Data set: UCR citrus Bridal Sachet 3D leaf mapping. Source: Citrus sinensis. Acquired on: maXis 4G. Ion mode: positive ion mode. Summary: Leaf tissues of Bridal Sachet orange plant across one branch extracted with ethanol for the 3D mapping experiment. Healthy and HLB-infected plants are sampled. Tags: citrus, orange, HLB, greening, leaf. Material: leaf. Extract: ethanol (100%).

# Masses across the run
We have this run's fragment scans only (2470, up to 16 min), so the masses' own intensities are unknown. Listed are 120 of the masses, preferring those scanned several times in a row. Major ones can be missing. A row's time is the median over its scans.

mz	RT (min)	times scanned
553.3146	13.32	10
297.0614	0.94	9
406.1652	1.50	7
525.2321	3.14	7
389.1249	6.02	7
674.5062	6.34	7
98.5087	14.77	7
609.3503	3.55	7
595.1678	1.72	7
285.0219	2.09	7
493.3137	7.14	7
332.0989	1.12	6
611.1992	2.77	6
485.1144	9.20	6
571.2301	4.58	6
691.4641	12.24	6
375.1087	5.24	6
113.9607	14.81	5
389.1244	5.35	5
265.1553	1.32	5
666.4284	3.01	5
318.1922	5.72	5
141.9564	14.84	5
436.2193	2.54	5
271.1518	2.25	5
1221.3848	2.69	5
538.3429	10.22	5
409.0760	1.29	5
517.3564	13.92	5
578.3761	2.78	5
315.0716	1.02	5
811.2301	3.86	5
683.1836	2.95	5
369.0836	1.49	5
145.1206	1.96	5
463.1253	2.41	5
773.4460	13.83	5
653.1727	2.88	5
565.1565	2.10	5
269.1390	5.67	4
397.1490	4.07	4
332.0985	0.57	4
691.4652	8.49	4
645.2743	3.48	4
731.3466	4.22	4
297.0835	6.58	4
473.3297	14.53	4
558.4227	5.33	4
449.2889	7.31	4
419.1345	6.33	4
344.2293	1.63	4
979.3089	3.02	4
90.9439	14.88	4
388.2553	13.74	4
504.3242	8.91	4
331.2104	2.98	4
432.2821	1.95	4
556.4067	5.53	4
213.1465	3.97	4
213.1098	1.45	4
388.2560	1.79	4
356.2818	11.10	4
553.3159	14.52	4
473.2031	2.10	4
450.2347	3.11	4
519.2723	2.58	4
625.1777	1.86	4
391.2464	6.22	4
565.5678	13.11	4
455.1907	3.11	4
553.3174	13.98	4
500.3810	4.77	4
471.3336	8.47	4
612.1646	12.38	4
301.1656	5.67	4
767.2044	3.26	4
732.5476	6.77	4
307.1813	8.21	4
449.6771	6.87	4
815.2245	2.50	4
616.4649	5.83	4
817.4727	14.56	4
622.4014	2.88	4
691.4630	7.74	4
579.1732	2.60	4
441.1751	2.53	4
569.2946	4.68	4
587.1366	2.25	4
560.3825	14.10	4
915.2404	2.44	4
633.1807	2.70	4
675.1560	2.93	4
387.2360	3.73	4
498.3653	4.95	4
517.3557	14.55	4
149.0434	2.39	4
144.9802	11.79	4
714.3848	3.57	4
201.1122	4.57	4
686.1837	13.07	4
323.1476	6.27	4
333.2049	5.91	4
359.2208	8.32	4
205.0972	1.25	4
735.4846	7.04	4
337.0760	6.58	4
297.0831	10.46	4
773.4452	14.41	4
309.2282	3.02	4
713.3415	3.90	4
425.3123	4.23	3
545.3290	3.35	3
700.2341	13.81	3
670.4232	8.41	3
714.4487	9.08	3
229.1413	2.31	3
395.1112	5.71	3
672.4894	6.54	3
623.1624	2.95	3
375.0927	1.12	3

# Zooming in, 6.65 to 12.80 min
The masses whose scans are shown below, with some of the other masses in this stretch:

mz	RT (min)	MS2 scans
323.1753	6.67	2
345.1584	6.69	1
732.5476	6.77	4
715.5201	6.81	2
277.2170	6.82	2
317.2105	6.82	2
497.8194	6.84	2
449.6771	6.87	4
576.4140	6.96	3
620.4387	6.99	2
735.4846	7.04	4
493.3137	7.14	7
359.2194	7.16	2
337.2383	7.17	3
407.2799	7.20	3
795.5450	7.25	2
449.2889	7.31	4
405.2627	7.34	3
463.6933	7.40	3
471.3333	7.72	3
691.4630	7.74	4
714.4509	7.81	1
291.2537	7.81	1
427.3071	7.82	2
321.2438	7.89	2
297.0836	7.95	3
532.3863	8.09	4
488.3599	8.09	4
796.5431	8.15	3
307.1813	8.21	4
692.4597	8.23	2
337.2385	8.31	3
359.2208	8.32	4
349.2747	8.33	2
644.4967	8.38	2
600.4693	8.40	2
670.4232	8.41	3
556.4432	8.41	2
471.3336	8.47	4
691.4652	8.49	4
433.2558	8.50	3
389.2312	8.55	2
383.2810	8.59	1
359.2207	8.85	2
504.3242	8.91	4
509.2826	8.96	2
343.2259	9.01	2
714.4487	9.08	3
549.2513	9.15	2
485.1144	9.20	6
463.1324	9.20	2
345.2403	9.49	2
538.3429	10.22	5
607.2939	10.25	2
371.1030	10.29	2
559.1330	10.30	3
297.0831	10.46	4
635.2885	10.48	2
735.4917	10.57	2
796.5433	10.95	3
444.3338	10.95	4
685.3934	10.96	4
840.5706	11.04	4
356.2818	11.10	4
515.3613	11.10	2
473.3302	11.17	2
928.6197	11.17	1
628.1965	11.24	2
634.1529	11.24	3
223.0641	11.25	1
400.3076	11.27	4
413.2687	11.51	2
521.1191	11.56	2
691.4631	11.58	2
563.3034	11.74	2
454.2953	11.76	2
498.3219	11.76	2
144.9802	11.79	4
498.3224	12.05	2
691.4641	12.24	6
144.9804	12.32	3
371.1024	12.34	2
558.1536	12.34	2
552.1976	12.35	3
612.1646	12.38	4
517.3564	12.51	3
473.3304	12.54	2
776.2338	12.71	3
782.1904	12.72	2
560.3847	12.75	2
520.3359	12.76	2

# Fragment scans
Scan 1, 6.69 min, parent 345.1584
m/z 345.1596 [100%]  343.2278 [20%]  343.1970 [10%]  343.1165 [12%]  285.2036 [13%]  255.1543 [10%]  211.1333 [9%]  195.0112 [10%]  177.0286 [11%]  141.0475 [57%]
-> Composition C20H22N2NaO2+; not identified further. This ion alone may not settle the call.

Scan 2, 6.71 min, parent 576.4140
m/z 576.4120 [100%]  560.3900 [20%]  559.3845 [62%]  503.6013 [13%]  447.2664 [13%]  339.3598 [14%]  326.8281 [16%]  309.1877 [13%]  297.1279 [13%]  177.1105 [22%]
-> Composition C30H58NO9+; not identified further. This scan alone may not settle the call.

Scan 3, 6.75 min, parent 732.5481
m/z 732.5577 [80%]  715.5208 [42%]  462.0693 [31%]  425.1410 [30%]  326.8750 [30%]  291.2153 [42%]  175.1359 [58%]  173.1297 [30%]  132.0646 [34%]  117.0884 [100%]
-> Mass differences fit NH3 to 715.5208. By mass alone: 132.0646 C5H10NO3+.

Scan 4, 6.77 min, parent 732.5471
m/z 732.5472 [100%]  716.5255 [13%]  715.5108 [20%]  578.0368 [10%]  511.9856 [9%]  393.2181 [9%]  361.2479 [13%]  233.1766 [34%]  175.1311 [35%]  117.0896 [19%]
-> Best ion formula, uncertain: C36H78NO13+. This ion alone may not settle the call.

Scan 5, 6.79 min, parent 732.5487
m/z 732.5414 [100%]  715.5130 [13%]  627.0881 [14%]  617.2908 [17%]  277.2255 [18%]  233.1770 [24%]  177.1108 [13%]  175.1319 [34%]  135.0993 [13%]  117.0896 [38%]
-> Best ion formula, uncertain: C36H78NO13+. This ion alone may not settle the call.

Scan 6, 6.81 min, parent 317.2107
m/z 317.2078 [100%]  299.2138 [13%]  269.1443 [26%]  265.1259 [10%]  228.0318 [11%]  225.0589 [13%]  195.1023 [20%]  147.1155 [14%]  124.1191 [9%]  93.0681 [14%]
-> Best ion formula, uncertain: C20H29O3+. This scan alone may not settle the call.

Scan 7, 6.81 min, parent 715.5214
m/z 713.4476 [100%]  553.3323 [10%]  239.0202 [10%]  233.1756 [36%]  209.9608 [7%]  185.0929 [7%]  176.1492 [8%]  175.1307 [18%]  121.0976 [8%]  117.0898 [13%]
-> Best ion formula, uncertain: C36H75O13+.

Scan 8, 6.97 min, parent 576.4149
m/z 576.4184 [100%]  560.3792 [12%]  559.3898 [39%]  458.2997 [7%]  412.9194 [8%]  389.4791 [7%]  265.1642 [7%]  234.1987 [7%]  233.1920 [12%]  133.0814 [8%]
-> Mass differences fit NH3 to 559.3898.

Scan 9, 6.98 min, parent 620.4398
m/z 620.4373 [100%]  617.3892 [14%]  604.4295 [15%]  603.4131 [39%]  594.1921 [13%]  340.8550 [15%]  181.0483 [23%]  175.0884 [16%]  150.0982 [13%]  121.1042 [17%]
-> Composition C32H62NO10+; not identified further. This scan alone may not settle the call. Much of the strong signal is not assigned to this ion.

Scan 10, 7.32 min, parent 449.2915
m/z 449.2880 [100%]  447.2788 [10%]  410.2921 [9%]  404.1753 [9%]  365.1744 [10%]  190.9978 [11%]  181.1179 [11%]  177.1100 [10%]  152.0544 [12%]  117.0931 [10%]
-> Best ion formula, uncertain: C24H42NaO6+. This ion alone may not settle the call.

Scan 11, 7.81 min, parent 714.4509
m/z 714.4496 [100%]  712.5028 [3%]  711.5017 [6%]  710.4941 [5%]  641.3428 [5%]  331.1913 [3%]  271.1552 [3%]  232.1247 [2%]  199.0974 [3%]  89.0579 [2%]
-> By mass alone: 89.0579 C4H9O2+.

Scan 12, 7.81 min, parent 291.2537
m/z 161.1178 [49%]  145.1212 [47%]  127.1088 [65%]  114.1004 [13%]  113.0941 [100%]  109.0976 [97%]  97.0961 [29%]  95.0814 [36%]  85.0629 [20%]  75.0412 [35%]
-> Best ion formula, uncertain: C16H35O4+. This scan alone may not settle the call. Much of the strong signal is not assigned to this ion.

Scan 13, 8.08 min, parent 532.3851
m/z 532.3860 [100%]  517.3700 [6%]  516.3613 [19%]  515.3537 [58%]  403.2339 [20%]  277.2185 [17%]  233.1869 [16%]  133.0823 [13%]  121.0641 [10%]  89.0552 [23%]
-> Likely CC(C)(C)CC(C)(C)c1ccc(OCCOCCOCCOCCOCCOCCOCCO)cc1 (C28H50O8, [M+NH4]+). Likely class: Benzene and substituted derivatives.
Fragment ions: 532.3860 C28H54NO8+ precursor; 515.3537 C28H51O8+ (NH3 lost); 403.2339 C20H35O8+ from *c1ccc(OCCOCCOCCOCCOCCOCCOCCO)cc1; 233.1869 C16H25O+ from *CCOc1ccc(C(C)(C)CC(C)(C)C)cc1; 121.0641 C8H9O+
Possible structures for C28H50O8 [M+NH4]+ (probability): CC(C)(C)CC(C)(C)c1ccc(OCCOCCOCCOCCOCCOCCOCCO)cc1, p=74%; CCCCCC(C)(C)c1ccc(OCCOCCOCCOCCOCCOCCOCCO)cc1, p=4%; not listed, p=22%

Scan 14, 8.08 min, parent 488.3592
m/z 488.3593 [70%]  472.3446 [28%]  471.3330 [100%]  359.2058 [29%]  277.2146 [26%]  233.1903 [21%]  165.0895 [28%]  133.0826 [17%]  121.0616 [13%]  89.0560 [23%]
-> Best ion formula, uncertain: C27H46N5O3+.
Fragment ions: 488.3593 C27H46N5O3+ precursor; 471.3330 C27H43N4O3+ (NH3 lost); 359.2058 C19H27N4O3+; 277.2146 C18H29O2+; 233.1903 C16H25O+; 165.0895 C10H13O2+; 121.0616 C3H9N2O3+

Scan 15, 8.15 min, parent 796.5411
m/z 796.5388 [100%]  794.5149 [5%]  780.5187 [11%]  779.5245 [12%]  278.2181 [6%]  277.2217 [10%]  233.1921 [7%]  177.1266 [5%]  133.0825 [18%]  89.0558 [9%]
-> Best ion formula, uncertain: C40H78NO14+. This scan alone may not settle the call.

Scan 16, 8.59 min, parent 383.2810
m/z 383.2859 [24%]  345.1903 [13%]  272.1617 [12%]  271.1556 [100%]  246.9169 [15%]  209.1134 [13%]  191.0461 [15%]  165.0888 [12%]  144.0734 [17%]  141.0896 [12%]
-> Best ion formula, uncertain: C22H39O5+. This scan alone may not settle the call.
Fragment ions: 271.1556 C14H23O5+; 165.0888 C10H13O2+; 141.0896 C8H13O2+

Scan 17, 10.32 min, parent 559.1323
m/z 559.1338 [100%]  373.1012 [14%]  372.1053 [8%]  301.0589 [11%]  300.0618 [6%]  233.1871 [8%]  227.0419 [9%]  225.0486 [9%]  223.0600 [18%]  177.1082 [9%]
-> Not annotated.

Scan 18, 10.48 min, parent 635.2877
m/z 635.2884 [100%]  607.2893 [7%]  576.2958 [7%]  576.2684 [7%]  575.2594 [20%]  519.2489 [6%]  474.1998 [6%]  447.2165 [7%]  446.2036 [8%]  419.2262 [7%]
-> Mass differences fit CO to 607.2893.

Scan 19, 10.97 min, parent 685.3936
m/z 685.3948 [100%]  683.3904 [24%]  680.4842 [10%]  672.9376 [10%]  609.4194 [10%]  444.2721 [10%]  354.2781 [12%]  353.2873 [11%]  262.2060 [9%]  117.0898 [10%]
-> Best ion formula, uncertain: C34H62KO11+. This ion alone may not settle the call.

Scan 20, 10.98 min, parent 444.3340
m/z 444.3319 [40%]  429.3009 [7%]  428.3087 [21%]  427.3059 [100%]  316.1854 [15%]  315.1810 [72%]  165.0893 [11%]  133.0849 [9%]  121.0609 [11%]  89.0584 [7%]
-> Likely CC(C)(C)CC(C)(C)c1ccc(OCCOCCOCCOCCOCCO)cc1 (C24H42O6, [M+NH4]+). Likely class: Benzene and substituted derivatives.
Fragment ions: 444.3319 C24H46NO6+ precursor; 427.3059 C24H43O6+ (NH3 lost); 315.1810 C16H27O6+ from *c1ccc(OCCOCCOCCOCCOCCO)cc1; 165.0893 C10H13O2+
Possible structures for C24H42O6 [M+NH4]+ (probability): CC(C)(C)CC(C)(C)c1ccc(OCCOCCOCCOCCOCCO)cc1, p=74%; CCCCCC(C)(C)c1ccc(OCCOCCOCCOCCOCCO)cc1, p=5%; not listed, p=21%

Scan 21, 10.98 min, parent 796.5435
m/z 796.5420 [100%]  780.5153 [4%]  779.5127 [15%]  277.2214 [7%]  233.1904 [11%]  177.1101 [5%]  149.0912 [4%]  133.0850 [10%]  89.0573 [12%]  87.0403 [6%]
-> Best ion formula, uncertain: C40H78NO14+. This scan alone may not settle the call.
Fragment ions: 796.5420 C40H78NO14+ precursor; 779.5127 C40H75O14+ (NH3 lost); 233.1904 C16H25O+; 177.1101 C8H17O4+; 133.0850 C6H13O3+
Possible structures for C40H74O14 [M+NH4]+ (probability): Triton X-100.13, CC(C)(C)CC(C)(C)c1ccc(OCCOCCOCCOCCOCCOCCOCCOCCOCCOCCOCCOCCOCCO)cc1, p=10%; CCCCCCCCc1ccc(OCCOCCOCCOCCOCCOCCOCCOCCOCCOCCOCCOCCOCCO)cc1, p=7%; not listed, p=83%

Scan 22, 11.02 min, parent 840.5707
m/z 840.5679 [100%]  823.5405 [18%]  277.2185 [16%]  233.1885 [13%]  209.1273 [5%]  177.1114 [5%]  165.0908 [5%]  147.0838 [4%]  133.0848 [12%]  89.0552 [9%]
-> Ion C42H82NO15+, likely [M+NH4]+ of C42H78O15; structure open.
Fragment ions: 840.5679 C42H82NO15+ precursor; 823.5405 C42H79O15+ (NH3 lost); 233.1885 C16H25O+; 177.1114 C8H17O4+; 165.0908 C10H13O2+; 133.0848 C6H13O3+
Possible structures for C42H78O15 [M+NH4]+ (probability): Triton X-100.14, CC(C)(C)CC(C)(C)c1ccc(OCCOCCOCCOCCOCCOCCOCCOCCOCCOCCOCCOCCOCCOCCO)cc1, p=19%; CCCCCCCCc1ccc(OCCOCCOCCOCCOCCOCCOCCOCCOCCOCCOCCOCCOCCOCCO)cc1, p=11%; not listed, p=70%

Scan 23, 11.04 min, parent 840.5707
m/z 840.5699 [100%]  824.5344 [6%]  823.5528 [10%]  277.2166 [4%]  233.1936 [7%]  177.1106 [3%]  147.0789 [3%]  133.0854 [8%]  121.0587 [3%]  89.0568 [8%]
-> Composition C42H82NO15+; not identified further. This scan alone may not settle the call.

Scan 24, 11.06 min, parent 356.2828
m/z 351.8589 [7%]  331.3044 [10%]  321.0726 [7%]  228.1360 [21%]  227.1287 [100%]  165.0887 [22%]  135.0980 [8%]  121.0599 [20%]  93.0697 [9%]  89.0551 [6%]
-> Best ion formula, uncertain: C20H38NO4+. This scan alone may not settle the call.
Fragment ions: 227.1287 C12H19O4+; 93.0697 C7H9+

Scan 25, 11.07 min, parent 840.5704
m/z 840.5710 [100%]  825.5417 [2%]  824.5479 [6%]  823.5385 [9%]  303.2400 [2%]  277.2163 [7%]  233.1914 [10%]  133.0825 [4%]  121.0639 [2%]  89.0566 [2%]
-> Best ion formula, uncertain: C42H82NO15+. This scan alone may not settle the call.
Fragment ions: 823.5385 C42H79O15+ (NH3 lost); 277.2163 C18H29O2+; 233.1914 C16H25O+; 121.0639 C8H9O+
Possible structures for C42H78O15 [M+NH4]+ (probability): CCCCCCCCc1ccc(OCCOCCOCCOCCOCCOCCOCCOCCOCCOCCOCCOCCOCCOCCO)cc1, p=10%; Triton X-100.14, CC(C)(C)CC(C)(C)c1ccc(OCCOCCOCCOCCOCCOCCOCCOCCOCCOCCOCCOCCOCCOCCO)cc1, p=5%; not listed, p=85%

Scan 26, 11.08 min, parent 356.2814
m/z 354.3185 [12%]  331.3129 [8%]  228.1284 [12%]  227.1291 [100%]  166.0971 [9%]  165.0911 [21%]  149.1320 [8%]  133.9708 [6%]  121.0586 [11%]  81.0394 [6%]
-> Composition C20H38NO4+; not identified further. This scan alone may not settle the call.
Fragment ions: 227.1291 C12H19O4+; 165.0911 C10H13O2+; 149.1320 C11H17+

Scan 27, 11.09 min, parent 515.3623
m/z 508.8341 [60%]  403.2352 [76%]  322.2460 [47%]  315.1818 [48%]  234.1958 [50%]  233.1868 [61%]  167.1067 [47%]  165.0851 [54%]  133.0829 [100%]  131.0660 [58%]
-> Best ion formula, uncertain: C28H51O8+. This scan alone may not settle the call. Much of the strong signal is not assigned to this ion.

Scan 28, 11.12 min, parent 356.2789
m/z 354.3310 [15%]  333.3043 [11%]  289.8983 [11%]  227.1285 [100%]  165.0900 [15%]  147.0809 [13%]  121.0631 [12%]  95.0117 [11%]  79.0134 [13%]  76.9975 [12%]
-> Best ion formula, uncertain: C20H38NO4+.
Fragment ions: 227.1285 C12H19O4+; 165.0900 C10H13O2+; 147.0809 C10H11O+; 121.0631 C8H9O+; 95.0117 C5H3O2+

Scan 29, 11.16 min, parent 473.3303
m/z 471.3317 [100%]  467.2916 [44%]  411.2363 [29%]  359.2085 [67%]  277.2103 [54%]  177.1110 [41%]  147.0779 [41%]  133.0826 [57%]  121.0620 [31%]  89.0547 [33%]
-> Best ion formula, uncertain: C26H47O7+. The selected precursor is its M+2 isotope peak.

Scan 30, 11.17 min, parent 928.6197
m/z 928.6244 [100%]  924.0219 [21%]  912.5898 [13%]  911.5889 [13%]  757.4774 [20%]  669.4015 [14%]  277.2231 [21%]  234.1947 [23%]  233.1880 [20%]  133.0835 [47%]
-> Mass differences fit NH3 to 911.5889.

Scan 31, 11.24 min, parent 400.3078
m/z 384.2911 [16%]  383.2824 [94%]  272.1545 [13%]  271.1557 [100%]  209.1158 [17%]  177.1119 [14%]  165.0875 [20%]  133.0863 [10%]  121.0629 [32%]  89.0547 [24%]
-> Composition C22H42NO5+; not identified further. This scan alone may not settle the call.

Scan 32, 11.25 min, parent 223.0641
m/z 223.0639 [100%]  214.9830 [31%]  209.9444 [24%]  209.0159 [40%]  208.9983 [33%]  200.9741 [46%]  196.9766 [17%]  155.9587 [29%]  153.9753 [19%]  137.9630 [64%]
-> Reads as iron adduct ion (FeC7H19O4+). This scan alone may not settle the call.

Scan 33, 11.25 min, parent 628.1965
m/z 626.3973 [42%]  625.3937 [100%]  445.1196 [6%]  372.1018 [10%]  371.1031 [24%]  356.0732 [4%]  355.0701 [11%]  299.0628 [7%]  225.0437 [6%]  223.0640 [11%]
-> Reads as siloxane background ion. This scan alone may not settle the call.

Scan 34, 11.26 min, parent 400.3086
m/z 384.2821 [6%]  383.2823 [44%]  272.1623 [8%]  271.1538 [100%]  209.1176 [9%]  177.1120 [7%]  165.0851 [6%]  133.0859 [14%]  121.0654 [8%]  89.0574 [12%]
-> [M+NH4]+ of C22H38O5; best candidate, uncertain: Triton X-45(n=4), CC(C)(C)CC(C)(C)c1ccc(OCCOCCOCCOCCO)cc1. Likely class: Benzene and substituted derivatives. This scan alone may not settle the call.
Fragment ions: 271.1538 C14H23O5+; 209.1176 C12H17O3+; 121.0654 C8H9O+
Possible structures for C22H38O5 [M+NH4]+ (probability): Triton X-45(n=4), CC(C)(C)CC(C)(C)c1ccc(OCCOCCOCCOCCO)cc1, p=52%; not listed, p=48%

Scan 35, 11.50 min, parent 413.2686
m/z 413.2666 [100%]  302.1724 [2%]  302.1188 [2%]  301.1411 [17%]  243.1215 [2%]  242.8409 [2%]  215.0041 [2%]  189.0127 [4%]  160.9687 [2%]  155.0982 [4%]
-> [M+Na]+ of C24H38O4; a weak lead is Dioctyl Phthalate, CCCCCCCCOC(=O)c1ccccc1C(=O)OCCCCCCCC or something close to it.

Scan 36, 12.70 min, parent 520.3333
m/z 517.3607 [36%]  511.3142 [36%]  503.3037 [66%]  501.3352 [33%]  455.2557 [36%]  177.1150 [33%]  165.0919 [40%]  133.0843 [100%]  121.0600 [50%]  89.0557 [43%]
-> Best ion formula, uncertain: C22H50NO12+.

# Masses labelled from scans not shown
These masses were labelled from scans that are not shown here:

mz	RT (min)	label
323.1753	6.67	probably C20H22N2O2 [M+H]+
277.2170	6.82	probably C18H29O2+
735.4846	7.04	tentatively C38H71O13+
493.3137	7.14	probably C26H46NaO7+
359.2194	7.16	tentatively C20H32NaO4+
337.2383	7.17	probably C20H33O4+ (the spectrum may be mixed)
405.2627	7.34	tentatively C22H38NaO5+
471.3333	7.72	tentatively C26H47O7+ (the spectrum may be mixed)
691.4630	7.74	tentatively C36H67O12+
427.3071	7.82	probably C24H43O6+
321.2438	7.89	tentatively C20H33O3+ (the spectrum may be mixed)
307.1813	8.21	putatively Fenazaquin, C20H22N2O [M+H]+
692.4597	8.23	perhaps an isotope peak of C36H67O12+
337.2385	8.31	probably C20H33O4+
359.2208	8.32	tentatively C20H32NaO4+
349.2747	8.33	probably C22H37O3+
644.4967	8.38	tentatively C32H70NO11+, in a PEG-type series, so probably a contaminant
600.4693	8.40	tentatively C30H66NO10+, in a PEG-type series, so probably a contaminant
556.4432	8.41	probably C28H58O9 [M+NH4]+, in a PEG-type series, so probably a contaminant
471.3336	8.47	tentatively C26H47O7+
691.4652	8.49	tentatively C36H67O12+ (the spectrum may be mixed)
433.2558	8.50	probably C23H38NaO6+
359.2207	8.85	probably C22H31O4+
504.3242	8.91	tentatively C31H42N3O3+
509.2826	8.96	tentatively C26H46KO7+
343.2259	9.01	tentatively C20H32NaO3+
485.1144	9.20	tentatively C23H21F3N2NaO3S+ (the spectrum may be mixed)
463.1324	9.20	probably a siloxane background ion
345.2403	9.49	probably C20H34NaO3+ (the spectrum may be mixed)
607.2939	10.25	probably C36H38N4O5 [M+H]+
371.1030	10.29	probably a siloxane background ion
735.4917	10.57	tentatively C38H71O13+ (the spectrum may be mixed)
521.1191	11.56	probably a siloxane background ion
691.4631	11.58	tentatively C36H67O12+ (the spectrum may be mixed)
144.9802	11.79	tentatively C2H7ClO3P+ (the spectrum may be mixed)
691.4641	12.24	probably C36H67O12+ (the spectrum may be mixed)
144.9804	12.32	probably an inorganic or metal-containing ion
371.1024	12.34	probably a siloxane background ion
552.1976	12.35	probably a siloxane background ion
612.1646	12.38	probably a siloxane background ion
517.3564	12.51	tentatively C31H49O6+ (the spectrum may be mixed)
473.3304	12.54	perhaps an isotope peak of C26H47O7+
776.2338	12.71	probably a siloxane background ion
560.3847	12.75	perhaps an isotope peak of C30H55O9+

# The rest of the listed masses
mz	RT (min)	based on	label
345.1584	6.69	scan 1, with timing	probably [M+Na]+ of the molecule that gives 323.1753 (C20H22N2O2)
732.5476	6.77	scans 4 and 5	tentatively C36H78NO13+
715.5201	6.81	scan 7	tentatively C36H75O13+
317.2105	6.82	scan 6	tentatively C20H29O3+
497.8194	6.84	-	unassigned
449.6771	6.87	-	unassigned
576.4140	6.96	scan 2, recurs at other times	probably C30H58NO9+ (perhaps background, or a peak's tail)
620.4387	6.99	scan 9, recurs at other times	probably C32H62NO10+ (the spectrum may be mixed) (perhaps background, or a peak's tail)
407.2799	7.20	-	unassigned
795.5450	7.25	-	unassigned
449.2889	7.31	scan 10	tentatively C24H42NaO6+
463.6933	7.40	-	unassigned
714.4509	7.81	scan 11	unassigned
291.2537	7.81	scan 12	tentatively C16H35O4+ (the spectrum may be mixed)
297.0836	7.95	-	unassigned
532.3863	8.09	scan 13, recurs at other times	likely CC(C)(C)CC(C)(C)c1ccc(OCCOCCOCCOCCOCCOCCOCCO)cc1, C28H50O8 [M+NH4]+, usually a lab contaminant (perhaps background, or a peak's tail)
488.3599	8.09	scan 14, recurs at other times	tentatively C27H46N5O3+ (perhaps background, or a peak's tail)
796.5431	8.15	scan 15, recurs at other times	tentatively C40H78NO14+ (perhaps background, or a peak's tail)
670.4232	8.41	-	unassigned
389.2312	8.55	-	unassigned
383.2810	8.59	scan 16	tentatively C22H39O5+
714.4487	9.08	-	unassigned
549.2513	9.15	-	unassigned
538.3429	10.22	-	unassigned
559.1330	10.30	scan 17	unassigned
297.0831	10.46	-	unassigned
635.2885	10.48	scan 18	unassigned
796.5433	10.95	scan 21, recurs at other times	tentatively C40H78NO14+ (perhaps background, or a peak's tail)
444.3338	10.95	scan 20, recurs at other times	likely CC(C)(C)CC(C)(C)c1ccc(OCCOCCOCCOCCOCCO)cc1, C24H42O6 [M+NH4]+, usually a lab contaminant (perhaps background, or a peak's tail)
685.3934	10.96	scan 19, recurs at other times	tentatively C34H62KO11+ (perhaps background, or a peak's tail)
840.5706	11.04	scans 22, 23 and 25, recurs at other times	probably C42H78O15 [M+NH4]+ (perhaps background, or a peak's tail)
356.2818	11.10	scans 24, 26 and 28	tentatively C20H38NO4+
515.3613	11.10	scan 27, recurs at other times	tentatively C28H51O8+ (the spectrum may be mixed) (perhaps background, or a peak's tail)
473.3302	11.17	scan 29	perhaps an isotope peak of C26H47O7+
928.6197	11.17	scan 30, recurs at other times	unassigned (perhaps background, or a peak's tail)
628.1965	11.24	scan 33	probably a siloxane background ion
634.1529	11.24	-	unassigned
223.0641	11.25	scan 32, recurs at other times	probably an iron adduct ion (perhaps background, or a peak's tail)
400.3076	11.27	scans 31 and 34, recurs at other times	tentatively Triton X-45(n=4), C22H38O5 [M+NH4]+, usually a lab contaminant (perhaps background, or a peak's tail)
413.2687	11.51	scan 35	tentatively Dioctyl Phthalate or an isomer, C24H38O4 [M+Na]+, usually a lab contaminant
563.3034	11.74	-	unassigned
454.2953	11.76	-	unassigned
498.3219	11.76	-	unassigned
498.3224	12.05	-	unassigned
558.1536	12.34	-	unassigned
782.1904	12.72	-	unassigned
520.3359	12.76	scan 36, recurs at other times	tentatively C22H50NO12+ (perhaps background, or a peak's tail)

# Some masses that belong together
- At 6.67 min, 2 masses probably come from one molecule, C20H22N2O2: 323.1753 [M+H]+ and 345.1584 [M+Na]+.